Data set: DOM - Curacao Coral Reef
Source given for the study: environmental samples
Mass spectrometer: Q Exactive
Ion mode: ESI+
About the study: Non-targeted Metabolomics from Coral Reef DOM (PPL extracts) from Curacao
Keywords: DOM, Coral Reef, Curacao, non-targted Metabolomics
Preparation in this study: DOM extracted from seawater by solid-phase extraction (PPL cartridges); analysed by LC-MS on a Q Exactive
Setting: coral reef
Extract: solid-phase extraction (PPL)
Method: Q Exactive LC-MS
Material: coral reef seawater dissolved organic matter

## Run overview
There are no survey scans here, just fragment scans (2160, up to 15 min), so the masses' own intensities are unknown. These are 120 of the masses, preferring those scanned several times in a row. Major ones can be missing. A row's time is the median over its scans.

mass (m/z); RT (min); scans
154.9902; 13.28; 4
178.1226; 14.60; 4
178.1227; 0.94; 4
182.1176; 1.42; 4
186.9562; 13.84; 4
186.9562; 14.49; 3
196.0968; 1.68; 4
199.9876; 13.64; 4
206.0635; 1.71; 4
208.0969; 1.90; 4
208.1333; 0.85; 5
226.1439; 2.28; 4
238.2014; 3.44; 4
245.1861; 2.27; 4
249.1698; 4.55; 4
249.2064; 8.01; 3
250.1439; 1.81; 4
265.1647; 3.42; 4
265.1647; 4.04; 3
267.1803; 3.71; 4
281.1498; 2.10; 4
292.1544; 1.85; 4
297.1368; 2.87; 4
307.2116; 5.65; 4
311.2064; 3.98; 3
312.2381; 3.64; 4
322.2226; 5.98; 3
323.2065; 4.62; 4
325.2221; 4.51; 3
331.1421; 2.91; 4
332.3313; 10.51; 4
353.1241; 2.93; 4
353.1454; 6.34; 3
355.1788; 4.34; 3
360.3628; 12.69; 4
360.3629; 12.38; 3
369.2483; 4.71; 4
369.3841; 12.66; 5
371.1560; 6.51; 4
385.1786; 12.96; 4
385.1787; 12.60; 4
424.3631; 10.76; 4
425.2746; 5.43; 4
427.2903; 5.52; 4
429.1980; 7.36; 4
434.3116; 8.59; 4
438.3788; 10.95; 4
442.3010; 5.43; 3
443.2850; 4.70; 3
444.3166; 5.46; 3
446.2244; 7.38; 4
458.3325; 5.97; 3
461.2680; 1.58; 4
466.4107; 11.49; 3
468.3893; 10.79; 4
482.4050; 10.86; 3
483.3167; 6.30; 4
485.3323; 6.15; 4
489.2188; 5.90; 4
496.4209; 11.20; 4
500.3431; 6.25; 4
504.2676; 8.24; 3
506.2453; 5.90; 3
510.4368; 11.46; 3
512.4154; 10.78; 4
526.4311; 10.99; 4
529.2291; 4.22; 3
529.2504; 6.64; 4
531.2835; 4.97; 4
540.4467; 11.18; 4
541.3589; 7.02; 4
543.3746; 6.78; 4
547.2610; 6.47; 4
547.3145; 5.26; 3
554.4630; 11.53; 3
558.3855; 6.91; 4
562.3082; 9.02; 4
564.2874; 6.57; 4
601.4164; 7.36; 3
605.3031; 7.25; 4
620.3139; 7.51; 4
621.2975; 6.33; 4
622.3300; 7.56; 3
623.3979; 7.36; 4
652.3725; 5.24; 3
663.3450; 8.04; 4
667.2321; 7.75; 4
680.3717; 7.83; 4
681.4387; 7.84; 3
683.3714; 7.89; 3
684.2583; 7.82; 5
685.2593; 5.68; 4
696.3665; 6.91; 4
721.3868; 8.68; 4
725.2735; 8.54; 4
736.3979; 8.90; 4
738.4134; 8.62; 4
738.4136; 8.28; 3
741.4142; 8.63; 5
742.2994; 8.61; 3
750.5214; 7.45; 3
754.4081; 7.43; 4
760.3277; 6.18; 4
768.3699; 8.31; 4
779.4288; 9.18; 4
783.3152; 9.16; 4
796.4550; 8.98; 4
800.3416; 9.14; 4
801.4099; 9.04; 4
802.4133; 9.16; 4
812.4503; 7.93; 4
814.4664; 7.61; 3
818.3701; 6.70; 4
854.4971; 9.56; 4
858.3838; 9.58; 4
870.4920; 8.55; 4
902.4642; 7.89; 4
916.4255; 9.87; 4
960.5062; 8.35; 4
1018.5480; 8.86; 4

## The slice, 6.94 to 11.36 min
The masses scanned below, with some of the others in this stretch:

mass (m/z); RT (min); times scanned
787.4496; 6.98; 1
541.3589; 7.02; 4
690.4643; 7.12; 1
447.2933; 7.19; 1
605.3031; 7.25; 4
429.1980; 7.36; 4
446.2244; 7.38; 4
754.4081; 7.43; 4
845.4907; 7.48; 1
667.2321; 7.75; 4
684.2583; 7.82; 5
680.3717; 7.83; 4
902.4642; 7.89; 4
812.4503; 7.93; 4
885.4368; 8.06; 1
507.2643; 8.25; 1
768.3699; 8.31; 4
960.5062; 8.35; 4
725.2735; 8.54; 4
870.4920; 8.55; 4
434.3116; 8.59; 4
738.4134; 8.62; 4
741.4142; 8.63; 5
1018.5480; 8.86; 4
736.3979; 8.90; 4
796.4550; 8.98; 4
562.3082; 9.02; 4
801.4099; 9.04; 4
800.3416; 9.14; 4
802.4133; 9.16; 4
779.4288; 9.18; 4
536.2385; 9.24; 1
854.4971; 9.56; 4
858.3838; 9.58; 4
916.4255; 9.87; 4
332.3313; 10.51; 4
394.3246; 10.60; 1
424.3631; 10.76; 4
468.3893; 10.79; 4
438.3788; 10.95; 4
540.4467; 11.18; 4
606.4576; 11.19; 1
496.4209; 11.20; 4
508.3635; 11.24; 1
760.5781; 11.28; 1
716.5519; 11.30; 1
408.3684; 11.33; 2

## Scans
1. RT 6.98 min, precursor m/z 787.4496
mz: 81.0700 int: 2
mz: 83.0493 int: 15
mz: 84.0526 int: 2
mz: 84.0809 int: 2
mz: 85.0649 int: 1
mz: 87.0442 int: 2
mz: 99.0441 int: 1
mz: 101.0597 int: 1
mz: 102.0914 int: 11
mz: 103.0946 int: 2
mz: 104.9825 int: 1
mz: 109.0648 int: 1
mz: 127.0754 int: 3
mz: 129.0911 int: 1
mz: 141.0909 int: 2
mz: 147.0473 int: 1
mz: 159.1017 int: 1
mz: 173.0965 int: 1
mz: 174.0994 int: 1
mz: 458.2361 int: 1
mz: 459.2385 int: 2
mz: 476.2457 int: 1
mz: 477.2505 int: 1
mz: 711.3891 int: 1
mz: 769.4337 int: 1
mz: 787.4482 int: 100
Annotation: Low-mass fragments fit 141.0909 C8H13O2+, 129.0911 C7H13O2+, 127.0754 C7H11O2+, 102.0914 C5H12NO+, 101.0597 C5H9O2+, 87.0442 C4H7O2+, 85.0649 C5H9O+, 84.0809 C5H10N+, 83.0493 C5H7O+, 81.0700 C6H9+.

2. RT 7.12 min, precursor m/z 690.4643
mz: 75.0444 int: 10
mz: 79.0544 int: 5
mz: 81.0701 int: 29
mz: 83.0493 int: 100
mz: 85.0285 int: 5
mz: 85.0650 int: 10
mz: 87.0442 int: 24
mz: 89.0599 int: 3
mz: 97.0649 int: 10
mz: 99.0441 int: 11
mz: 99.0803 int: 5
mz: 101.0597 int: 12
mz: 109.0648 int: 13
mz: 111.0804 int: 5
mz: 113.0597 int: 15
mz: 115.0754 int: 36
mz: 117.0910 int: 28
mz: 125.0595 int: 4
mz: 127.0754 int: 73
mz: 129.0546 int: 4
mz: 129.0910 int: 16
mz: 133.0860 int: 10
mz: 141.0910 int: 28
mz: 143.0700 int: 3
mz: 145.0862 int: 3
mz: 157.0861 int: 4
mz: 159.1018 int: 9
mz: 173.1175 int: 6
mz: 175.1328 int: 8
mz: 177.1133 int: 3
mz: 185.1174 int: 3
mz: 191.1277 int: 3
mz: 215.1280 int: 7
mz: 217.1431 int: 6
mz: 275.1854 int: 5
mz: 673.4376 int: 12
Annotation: Likely formula C32H64O14 ([M+NH4]+, ion C32H68NO14+). Estimated probability 0.86.
Peak assignments:
  75.0444 C3H7O2+
  79.0544 C6H7+
  81.0701 C6H9+
  83.0493 C5H7O+
  85.0285 C4H5O2+
  85.0650 C5H9O+
  87.0442 C4H7O2+
  97.0649 C6H9O+
  99.0441 C5H7O2+
  99.0803 C6H11O+
  101.0597 C5H9O2+
  109.0648 C7H9O+
  111.0804 C7H11O+
  113.0597 C6H9O2+
  115.0754 C6H11O2+
  117.0910 C6H13O2+
  127.0754 C7H11O2+
  129.0910 C7H13O2+
  133.0860 C6H13O3+
  141.0910 C8H13O2+
  157.0861 C8H13O3+
  159.1018 C8H15O3+
  173.1175 C9H17O3+
  175.1328 C9H19O3+
  215.1280 C11H19O4+
  217.1431 C11H21O4+
  275.1854 C14H27O5+
  673.4376 C32H65O14+ loss of NH3

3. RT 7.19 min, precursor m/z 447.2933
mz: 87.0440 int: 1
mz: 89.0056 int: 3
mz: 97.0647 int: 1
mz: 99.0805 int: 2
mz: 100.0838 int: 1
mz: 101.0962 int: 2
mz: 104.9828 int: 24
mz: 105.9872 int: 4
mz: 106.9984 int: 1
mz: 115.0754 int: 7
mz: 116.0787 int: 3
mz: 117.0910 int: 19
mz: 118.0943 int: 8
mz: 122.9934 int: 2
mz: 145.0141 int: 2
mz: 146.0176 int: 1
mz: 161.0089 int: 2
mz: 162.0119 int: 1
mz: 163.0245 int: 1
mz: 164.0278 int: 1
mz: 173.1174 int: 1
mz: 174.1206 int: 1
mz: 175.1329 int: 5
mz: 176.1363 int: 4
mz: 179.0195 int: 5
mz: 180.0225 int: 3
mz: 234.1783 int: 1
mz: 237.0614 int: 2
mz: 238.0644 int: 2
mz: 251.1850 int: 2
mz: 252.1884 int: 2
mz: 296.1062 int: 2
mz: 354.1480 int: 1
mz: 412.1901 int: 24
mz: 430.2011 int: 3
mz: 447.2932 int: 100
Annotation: The ion is C21H44NaO8+. This ion alone may not settle the call.

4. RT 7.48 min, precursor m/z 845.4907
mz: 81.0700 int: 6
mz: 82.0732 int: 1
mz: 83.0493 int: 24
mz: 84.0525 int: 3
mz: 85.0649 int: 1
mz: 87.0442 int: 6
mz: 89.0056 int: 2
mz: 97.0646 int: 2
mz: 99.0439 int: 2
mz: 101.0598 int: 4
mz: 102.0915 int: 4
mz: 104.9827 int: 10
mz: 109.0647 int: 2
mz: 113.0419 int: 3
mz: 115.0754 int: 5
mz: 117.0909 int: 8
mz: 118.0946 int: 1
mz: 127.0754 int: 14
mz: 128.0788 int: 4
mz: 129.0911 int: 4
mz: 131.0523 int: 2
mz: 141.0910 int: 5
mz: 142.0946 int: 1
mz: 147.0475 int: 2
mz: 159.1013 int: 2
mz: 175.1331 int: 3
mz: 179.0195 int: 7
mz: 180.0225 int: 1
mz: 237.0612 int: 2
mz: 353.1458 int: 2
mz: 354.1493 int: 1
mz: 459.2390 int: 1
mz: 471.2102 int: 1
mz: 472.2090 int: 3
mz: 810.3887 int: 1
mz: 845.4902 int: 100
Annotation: Low-mass fragments fit 159.1013 C8H15O3+, 141.0910 C8H13O2+, 129.0911 C7H13O2+, 127.0754 C7H11O2+, 117.0909 C6H13O2+, 115.0754 C6H11O2+, 109.0647 C7H9O+, 102.0915 C5H12NO+, 101.0598 C5H9O2+, 99.0439 C5H7O2+, 97.0646 C6H9O+, 87.0442 C4H7O2+, 85.0649 C5H9O+, 83.0493 C5H7O+, 81.0700 C6H9+.

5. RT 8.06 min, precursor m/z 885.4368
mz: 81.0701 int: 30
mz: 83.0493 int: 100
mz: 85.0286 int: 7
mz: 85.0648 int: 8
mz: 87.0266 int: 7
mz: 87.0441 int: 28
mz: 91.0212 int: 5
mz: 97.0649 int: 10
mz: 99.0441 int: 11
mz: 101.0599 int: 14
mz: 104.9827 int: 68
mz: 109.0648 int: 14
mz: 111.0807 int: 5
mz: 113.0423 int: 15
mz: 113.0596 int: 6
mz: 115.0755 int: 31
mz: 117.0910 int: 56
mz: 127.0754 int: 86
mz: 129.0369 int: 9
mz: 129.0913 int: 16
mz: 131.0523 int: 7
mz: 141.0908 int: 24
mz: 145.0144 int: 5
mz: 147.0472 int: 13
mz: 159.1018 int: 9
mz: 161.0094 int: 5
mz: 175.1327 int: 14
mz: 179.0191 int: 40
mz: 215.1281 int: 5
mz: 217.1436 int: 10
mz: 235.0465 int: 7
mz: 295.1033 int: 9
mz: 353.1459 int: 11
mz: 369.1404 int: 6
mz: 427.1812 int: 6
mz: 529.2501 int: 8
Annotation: Low-mass fragments fit 159.1018 C8H15O3+, 141.0908 C8H13O2+, 129.0913 C7H13O2+, 127.0754 C7H11O2+, 117.0910 C6H13O2+, 115.0755 C6H11O2+, 113.0596 C6H9O2+, 111.0807 C7H11O+, 109.0648 C7H9O+, 101.0599 C5H9O2+, 99.0441 C5H7O2+, 97.0649 C6H9O+, 87.0441 C4H7O2+, 85.0648 C5H9O+, 85.0286 C4H5O2+, 83.0493 C5H7O+, 81.0701 C6H9+.

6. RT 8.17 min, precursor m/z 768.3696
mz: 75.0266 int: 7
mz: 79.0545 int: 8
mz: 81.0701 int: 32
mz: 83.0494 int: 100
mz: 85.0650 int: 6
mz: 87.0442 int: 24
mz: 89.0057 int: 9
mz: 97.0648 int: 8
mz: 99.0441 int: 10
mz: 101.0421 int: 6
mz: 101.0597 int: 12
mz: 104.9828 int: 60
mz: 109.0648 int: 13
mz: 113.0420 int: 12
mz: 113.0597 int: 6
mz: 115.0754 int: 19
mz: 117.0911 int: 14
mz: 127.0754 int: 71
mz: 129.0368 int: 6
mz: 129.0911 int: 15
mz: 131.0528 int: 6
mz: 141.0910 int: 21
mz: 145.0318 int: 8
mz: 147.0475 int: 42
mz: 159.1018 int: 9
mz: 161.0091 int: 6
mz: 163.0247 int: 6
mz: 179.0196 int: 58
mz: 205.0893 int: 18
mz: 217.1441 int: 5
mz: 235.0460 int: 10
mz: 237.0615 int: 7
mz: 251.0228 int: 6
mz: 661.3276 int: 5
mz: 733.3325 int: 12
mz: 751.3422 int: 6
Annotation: Neutral losses: H2O + NH3 to 733.3325. Low-mass fragments fit 159.1018 C8H15O3+, 141.0910 C8H13O2+, 129.0911 C7H13O2+, 127.0754 C7H11O2+, 117.0911 C6H13O2+, 115.0754 C6H11O2+, 113.0597 C6H9O2+, 109.0648 C7H9O+, 101.0597 C5H9O2+, 99.0441 C5H7O2+, 97.0648 C6H9O+, 87.0442 C4H7O2+, 85.0650 C5H9O+, 83.0494 C5H7O+, 81.0701 C6H9+, 79.0545 C6H7+.

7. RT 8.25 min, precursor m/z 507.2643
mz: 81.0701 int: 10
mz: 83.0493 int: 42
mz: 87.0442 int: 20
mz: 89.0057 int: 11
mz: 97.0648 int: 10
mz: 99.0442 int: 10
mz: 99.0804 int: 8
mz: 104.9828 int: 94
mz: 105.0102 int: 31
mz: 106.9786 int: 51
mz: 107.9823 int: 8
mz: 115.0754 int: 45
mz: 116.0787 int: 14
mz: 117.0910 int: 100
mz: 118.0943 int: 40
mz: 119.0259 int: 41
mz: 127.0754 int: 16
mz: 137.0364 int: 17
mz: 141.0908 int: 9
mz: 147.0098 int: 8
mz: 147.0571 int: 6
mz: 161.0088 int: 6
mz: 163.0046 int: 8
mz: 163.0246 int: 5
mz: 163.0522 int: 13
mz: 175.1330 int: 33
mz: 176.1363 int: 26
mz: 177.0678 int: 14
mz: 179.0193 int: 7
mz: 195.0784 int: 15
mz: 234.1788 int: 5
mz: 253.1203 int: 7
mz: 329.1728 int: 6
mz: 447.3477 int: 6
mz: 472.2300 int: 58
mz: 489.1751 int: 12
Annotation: Low-mass fragments fit 141.0908 C8H13O2+, 127.0754 C7H11O2+, 117.0910 C6H13O2+, 115.0754 C6H11O2+, 99.0804 C6H11O+, 99.0442 C5H7O2+, 97.0648 C6H9O+, 87.0442 C4H7O2+, 83.0493 C5H7O+, 81.0701 C6H9+.

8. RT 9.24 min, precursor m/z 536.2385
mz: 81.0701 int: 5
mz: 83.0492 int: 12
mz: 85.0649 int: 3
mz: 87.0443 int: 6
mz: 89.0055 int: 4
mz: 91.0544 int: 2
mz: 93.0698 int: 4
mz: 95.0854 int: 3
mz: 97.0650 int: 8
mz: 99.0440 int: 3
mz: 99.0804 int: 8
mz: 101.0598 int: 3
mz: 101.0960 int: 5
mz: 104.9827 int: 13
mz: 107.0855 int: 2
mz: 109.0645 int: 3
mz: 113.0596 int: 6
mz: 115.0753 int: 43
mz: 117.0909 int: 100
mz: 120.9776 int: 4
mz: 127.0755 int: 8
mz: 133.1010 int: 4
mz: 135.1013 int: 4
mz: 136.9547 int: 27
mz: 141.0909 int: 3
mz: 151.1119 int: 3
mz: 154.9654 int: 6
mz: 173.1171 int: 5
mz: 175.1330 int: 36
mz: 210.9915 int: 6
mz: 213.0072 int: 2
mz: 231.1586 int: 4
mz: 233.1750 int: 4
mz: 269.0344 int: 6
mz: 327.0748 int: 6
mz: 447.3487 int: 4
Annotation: Low-mass fragments fit 173.1171 C9H17O3+, 127.0755 C7H11O2+, 117.0909 C6H13O2+, 115.0753 C6H11O2+, 113.0596 C6H9O2+, 101.0960 C6H13O+, 99.0804 C6H11O+, 97.0650 C6H9O+, 87.0443 C4H7O2+, 83.0492 C5H7O+, 81.0701 C6H9+.

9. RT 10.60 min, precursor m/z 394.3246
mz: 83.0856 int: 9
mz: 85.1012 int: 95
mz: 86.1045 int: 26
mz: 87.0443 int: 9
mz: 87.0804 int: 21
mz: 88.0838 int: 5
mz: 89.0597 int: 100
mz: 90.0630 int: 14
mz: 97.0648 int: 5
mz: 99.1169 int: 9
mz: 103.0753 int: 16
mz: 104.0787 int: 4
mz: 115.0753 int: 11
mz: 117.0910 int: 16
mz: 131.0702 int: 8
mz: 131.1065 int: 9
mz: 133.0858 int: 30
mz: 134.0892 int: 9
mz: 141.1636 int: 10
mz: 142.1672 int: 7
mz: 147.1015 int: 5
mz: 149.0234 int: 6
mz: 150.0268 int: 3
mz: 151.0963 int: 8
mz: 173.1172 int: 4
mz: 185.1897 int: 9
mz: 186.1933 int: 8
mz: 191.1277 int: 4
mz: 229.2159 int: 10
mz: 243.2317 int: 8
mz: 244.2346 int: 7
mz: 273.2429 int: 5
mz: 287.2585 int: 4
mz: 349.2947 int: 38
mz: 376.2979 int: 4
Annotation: Low-mass fragments fit 141.1636 C10H21+, 133.0858 C6H13O3+, 131.1065 C7H15O2+, 131.0702 C6H11O3+, 117.0910 C6H13O2+, 115.0753 C6H11O2+, 103.0753 C5H11O2+, 99.1169 C7H15+, 97.0648 C6H9O+, 89.0597 C4H9O2+, 87.0804 C5H11O+, 87.0443 C4H7O2+, 85.1012 C6H13+, 83.0856 C6H11+.

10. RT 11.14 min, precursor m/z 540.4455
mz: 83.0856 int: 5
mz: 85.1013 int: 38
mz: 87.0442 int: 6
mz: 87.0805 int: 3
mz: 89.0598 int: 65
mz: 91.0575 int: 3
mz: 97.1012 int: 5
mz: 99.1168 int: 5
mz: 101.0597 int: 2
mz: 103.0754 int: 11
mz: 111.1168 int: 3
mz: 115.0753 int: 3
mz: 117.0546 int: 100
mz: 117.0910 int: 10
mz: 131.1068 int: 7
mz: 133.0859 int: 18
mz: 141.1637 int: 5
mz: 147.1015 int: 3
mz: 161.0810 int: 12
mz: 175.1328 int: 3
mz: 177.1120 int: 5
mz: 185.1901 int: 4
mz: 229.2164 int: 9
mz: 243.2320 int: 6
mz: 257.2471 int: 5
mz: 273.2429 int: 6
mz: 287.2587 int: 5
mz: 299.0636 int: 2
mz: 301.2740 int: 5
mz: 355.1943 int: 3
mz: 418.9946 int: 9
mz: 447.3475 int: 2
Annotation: Likely formula C28H58O8 ([M+NH4]+, ion C28H62NO8+). Estimated probability 0.95. Likely class: Organooxygen compounds.
Peak assignments:
  83.0856 C6H11+
  85.1013 C6H13+
  87.0442 C4H7O2+
  97.1012 C7H13+
  99.1168 C7H15+
  103.0754 C5H11O2+
  117.0546 C5H9O3+
  117.0910 C6H13O2+
  131.1068 C7H15O2+
  141.1637 C10H21+
  161.0810 C7H13O4+
  185.1901 C12H25O+
  229.2164 C14H29O2+
  243.2320 C15H31O2+
  257.2471 C16H33O2+
  273.2429 C16H33O3+
  287.2587 C17H35O3+

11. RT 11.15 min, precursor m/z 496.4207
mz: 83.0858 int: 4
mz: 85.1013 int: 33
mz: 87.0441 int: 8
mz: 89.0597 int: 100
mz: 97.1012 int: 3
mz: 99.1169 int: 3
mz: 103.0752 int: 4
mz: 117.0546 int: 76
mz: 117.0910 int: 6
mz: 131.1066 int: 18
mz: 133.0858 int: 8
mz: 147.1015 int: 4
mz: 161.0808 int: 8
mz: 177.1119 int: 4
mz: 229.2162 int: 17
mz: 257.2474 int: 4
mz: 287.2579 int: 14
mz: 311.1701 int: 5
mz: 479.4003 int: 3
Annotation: Likely formula C26H54O7 ([M+NH4]+, ion C26H58NO7+). Estimated probability 0.96. Likely class: Organooxygen compounds.
Peak assignments:
  83.0858 C6H11+
  85.1013 C6H13+
  87.0441 C4H7O2+
  117.0546 C5H9O3+
  117.0910 C6H13O2+
  131.1066 C7H15O2+
  147.1015 C7H15O3+
  161.0808 C7H13O4+
  229.2162 C14H29O2+

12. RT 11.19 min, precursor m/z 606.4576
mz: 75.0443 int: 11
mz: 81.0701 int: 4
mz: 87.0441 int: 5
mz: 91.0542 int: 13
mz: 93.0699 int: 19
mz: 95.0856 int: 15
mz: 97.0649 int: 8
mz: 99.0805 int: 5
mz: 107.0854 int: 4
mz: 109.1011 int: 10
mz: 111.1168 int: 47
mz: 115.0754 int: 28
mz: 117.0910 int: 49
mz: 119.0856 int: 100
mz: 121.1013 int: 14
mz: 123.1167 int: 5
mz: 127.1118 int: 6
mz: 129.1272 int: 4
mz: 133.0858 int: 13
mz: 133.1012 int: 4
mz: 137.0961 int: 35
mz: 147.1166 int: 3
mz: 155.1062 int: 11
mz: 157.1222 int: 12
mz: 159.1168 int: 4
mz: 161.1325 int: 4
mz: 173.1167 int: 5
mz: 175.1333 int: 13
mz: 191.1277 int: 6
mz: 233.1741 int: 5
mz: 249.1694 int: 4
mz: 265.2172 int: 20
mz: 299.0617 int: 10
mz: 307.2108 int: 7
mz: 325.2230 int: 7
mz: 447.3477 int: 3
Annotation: The ion is C30H65NNaO9+. This ion alone may not settle the call. Estimated probability 0.95.
Peak assignments:
  75.0443 C3H7O2+
  87.0441 C4H7O2+
  91.0542 C7H7+
  93.0699 C7H9+
  95.0856 C7H11+
  97.0649 C6H9O+
  99.0805 C6H11O+
  109.1011 C8H13+
  111.1168 C8H15+
  115.0754 C6H11O2+
  117.0910 C6H13O2+
  119.0856 C9H11+
  121.1013 C9H13+
  123.1167 C9H15+
  127.1118 C8H15O+
  129.1272 C8H17O+
  133.0858 C6H13O3+
  137.0961 C9H13O+
  155.1062 C9H15O2+
  157.1222 C9H17O2+
  161.1325 C12H17+
  173.1167 C9H17O3+
  175.1333 C9H19O3+
  191.1277 C9H19O4+
  233.1741 C12H25O4+
  249.1694 C12H25O5+
  307.2108 C15H31O6+
  325.2230 C15H33O7+

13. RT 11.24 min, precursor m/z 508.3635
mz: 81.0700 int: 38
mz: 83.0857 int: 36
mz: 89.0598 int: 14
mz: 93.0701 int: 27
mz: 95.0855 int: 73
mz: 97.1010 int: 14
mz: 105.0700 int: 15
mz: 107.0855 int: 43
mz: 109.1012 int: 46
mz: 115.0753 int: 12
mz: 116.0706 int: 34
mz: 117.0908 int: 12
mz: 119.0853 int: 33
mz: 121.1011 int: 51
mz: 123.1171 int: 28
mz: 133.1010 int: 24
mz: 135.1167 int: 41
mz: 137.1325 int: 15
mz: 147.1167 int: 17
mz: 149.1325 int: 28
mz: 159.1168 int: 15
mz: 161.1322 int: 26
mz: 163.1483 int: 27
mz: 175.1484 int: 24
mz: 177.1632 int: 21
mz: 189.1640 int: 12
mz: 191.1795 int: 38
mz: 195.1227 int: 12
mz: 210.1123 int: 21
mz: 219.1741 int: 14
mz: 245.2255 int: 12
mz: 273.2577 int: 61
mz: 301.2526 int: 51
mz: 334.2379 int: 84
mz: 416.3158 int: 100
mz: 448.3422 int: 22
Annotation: The ion is C29H50NO6+. Estimated probability 0.99.
Peak assignments:
  81.0700 C6H9+
  83.0857 C6H11+
  93.0701 C7H9+
  95.0855 C7H11+
  97.1010 C7H13+
  105.0700 C8H9+
  107.0855 C8H11+
  109.1012 C8H13+
  115.0753 C6H11O2+
  116.0706 C5H10NO2+
  117.0908 C6H13O2+
  119.0853 C9H11+
  121.1011 C9H13+
  123.1171 C9H15+
  133.1010 C10H13+
  135.1167 C10H15+
  137.1325 C10H17+
  147.1167 C11H15+
  149.1325 C11H17+
  159.1168 C12H15+
  161.1322 C12H17+
  163.1483 C12H19+
  175.1484 C13H19+
  177.1632 C13H21+
  189.1640 C14H21+
  191.1795 C14H23+
  195.1227 C8H19O5+
  210.1123 C11H16NO3+
  219.1741 C15H23O+
  245.2255 C18H29+
  273.2577 C20H33+
  301.2526 C21H33O+
  334.2379 C20H32NO3+ loss of C9H18O3
  416.3158 C26H42NO3+ loss of C3H8O3
  448.3422 C27H46NO4+ loss of C2H4O2

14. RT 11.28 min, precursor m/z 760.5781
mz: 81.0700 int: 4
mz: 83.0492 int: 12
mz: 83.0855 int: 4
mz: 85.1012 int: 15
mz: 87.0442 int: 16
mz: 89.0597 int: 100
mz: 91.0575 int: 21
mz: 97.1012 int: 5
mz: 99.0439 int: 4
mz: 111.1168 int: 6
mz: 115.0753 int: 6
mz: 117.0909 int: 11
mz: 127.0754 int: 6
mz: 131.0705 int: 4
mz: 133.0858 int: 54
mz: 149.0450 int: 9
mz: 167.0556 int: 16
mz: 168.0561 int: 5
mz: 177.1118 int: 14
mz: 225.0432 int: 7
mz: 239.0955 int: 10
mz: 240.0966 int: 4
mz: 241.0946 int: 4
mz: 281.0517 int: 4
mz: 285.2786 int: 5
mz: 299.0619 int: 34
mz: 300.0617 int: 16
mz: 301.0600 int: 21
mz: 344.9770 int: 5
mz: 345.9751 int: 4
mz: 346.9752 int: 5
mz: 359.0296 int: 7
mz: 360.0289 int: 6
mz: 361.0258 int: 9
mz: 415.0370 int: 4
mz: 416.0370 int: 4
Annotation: Likely formula C38H78O13 ([M+NH4]+, ion C38H82NO13+). Estimated probability 0.76.
Ranked candidates for C38H78O13 [M+NH4]+:
  CCCCCCCCCCCCCCOCCOCCOCCOCCOCCOCCOCCOCCOCCOCCOCCOCCO, p=29%
  none of these, p=71%
Peak assignments:
  81.0700 C6H9+
  83.0492 C5H7O+
  83.0855 C6H11+
  85.1012 C6H13+
  87.0442 C4H7O2+
  89.0597 C4H9O2+
  97.1012 C7H13+
  111.1168 C8H15+
  115.0753 C6H11O2+
  117.0909 C6H13O2+
  127.0754 C7H11O2+
  131.0705 C6H11O3+
  133.0858 C6H13O3+
  149.0450 C5H9O5+
  167.0556 C5H11O6+
  177.1118 C8H17O4+
  285.2786 C18H37O2+
  299.0619 C9H15O11+

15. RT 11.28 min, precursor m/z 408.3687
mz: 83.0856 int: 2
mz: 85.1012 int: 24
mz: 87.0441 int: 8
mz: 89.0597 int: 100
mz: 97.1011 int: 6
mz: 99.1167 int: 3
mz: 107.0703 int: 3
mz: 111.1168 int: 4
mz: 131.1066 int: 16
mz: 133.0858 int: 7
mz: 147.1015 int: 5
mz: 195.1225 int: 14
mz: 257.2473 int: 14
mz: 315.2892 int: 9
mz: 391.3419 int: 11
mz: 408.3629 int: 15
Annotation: Likely formula C22H46O5 ([M+NH4]+, ion C22H50NO5+). Estimated probability 0.99. Likely class: Organooxygen compounds.
Ranked candidates for C22H46O5 [M+NH4]+:
  CCCCCCCCCCCCOCCOCCOCC(C)OCC(C)O (in silico), p=5%
  2-[2-[2-(2-tetradecoxyethoxy)ethoxy]ethoxy]ethanol, CCCCCCCCCCCCCCOCCOCCOCCOCCO, p=5%
  none of these, p=90%
Peak assignments:
  85.1012 C6H13+
  87.0441 C4H7O2+
  97.1011 C7H13+
  131.1066 C7H15O2+
  147.1015 C7H15O3+
  195.1225 C8H19O5+
  315.2892 C19H39O3+
  391.3419 C22H47O5+ loss of NH3

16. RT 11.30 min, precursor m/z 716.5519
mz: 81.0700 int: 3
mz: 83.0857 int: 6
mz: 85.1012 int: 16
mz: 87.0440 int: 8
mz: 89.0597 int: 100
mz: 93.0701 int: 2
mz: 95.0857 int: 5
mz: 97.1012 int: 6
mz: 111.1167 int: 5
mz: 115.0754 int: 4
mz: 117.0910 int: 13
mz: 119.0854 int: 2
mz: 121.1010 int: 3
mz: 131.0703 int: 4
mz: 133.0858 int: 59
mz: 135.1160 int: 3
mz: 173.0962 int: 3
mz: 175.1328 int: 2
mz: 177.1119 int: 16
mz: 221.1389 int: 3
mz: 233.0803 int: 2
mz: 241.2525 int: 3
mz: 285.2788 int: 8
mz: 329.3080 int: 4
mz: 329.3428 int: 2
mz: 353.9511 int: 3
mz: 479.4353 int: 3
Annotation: Tentatively CCCCCCCCCCCCCCOCCOCCOCCOCCOCCOCCOCCOCCOCCOCCOCCO or a related isomer (C36H74O12, [M+NH4]+). Estimated probability 0.68. Likely class: Organooxygen compounds.
Peak assignments:
  83.0857 C6H11+
  85.1012 C6H13+
  87.0440 C4H7O2+
  89.0597 C4H9O2+
  95.0857 C7H11+
  97.1012 C7H13+
  111.1167 C8H15+
  117.0910 C6H13O2+
  131.0703 C6H11O3+
  133.0858 C6H13O3+
  177.1119 C8H17O4+
  285.2788 C18H37O2+

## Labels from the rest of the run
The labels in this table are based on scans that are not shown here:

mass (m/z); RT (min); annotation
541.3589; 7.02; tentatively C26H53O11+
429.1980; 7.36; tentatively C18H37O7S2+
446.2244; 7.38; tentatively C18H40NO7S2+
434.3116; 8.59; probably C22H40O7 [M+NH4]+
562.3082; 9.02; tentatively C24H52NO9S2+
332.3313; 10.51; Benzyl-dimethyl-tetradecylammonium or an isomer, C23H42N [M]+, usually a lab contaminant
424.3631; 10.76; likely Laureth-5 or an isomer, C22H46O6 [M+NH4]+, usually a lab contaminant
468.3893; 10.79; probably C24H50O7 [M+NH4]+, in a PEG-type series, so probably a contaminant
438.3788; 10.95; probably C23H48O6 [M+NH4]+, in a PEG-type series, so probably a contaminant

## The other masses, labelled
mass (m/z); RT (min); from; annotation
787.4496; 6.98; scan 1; unlabelled
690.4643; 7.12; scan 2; probably C32H64O14 [M+NH4]+
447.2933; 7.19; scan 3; probably C21H44NaO8+
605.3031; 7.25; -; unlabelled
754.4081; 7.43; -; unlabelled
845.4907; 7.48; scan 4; unlabelled
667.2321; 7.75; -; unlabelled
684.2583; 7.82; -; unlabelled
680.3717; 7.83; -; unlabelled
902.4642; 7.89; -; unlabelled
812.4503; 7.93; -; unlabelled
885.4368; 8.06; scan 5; unlabelled
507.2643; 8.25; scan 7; unlabelled
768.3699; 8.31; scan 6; unlabelled
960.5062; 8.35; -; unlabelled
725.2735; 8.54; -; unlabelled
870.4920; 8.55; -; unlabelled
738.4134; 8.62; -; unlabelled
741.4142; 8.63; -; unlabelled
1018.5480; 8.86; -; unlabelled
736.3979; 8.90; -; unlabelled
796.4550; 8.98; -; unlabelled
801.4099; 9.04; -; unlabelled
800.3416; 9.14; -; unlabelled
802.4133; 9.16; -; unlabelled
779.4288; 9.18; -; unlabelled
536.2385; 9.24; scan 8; unlabelled
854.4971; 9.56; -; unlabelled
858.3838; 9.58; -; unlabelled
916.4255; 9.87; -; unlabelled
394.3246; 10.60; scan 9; unlabelled
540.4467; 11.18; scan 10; probably C28H58O8 [M+NH4]+, in a PEG-type series, so probably a contaminant
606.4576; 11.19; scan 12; probably C30H65NNaO9+
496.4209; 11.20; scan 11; probably C26H54O7 [M+NH4]+, in a PEG-type series, so probably a contaminant
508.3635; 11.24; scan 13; C29H50NO6+
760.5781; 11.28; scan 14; probably C38H78O13 [M+NH4]+, in a PEG-type series, so probably a contaminant
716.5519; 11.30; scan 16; tentatively CCCCCCCCCCCCCCOCCOCCOCCOCCOCCOCCOCCOCCOCCOCCOCCO or an isomer, C36H74O12 [M+NH4]+, usually a lab contaminant
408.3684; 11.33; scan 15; probably C22H46O5 [M+NH4]+, in a PEG-type series, so probably a contaminant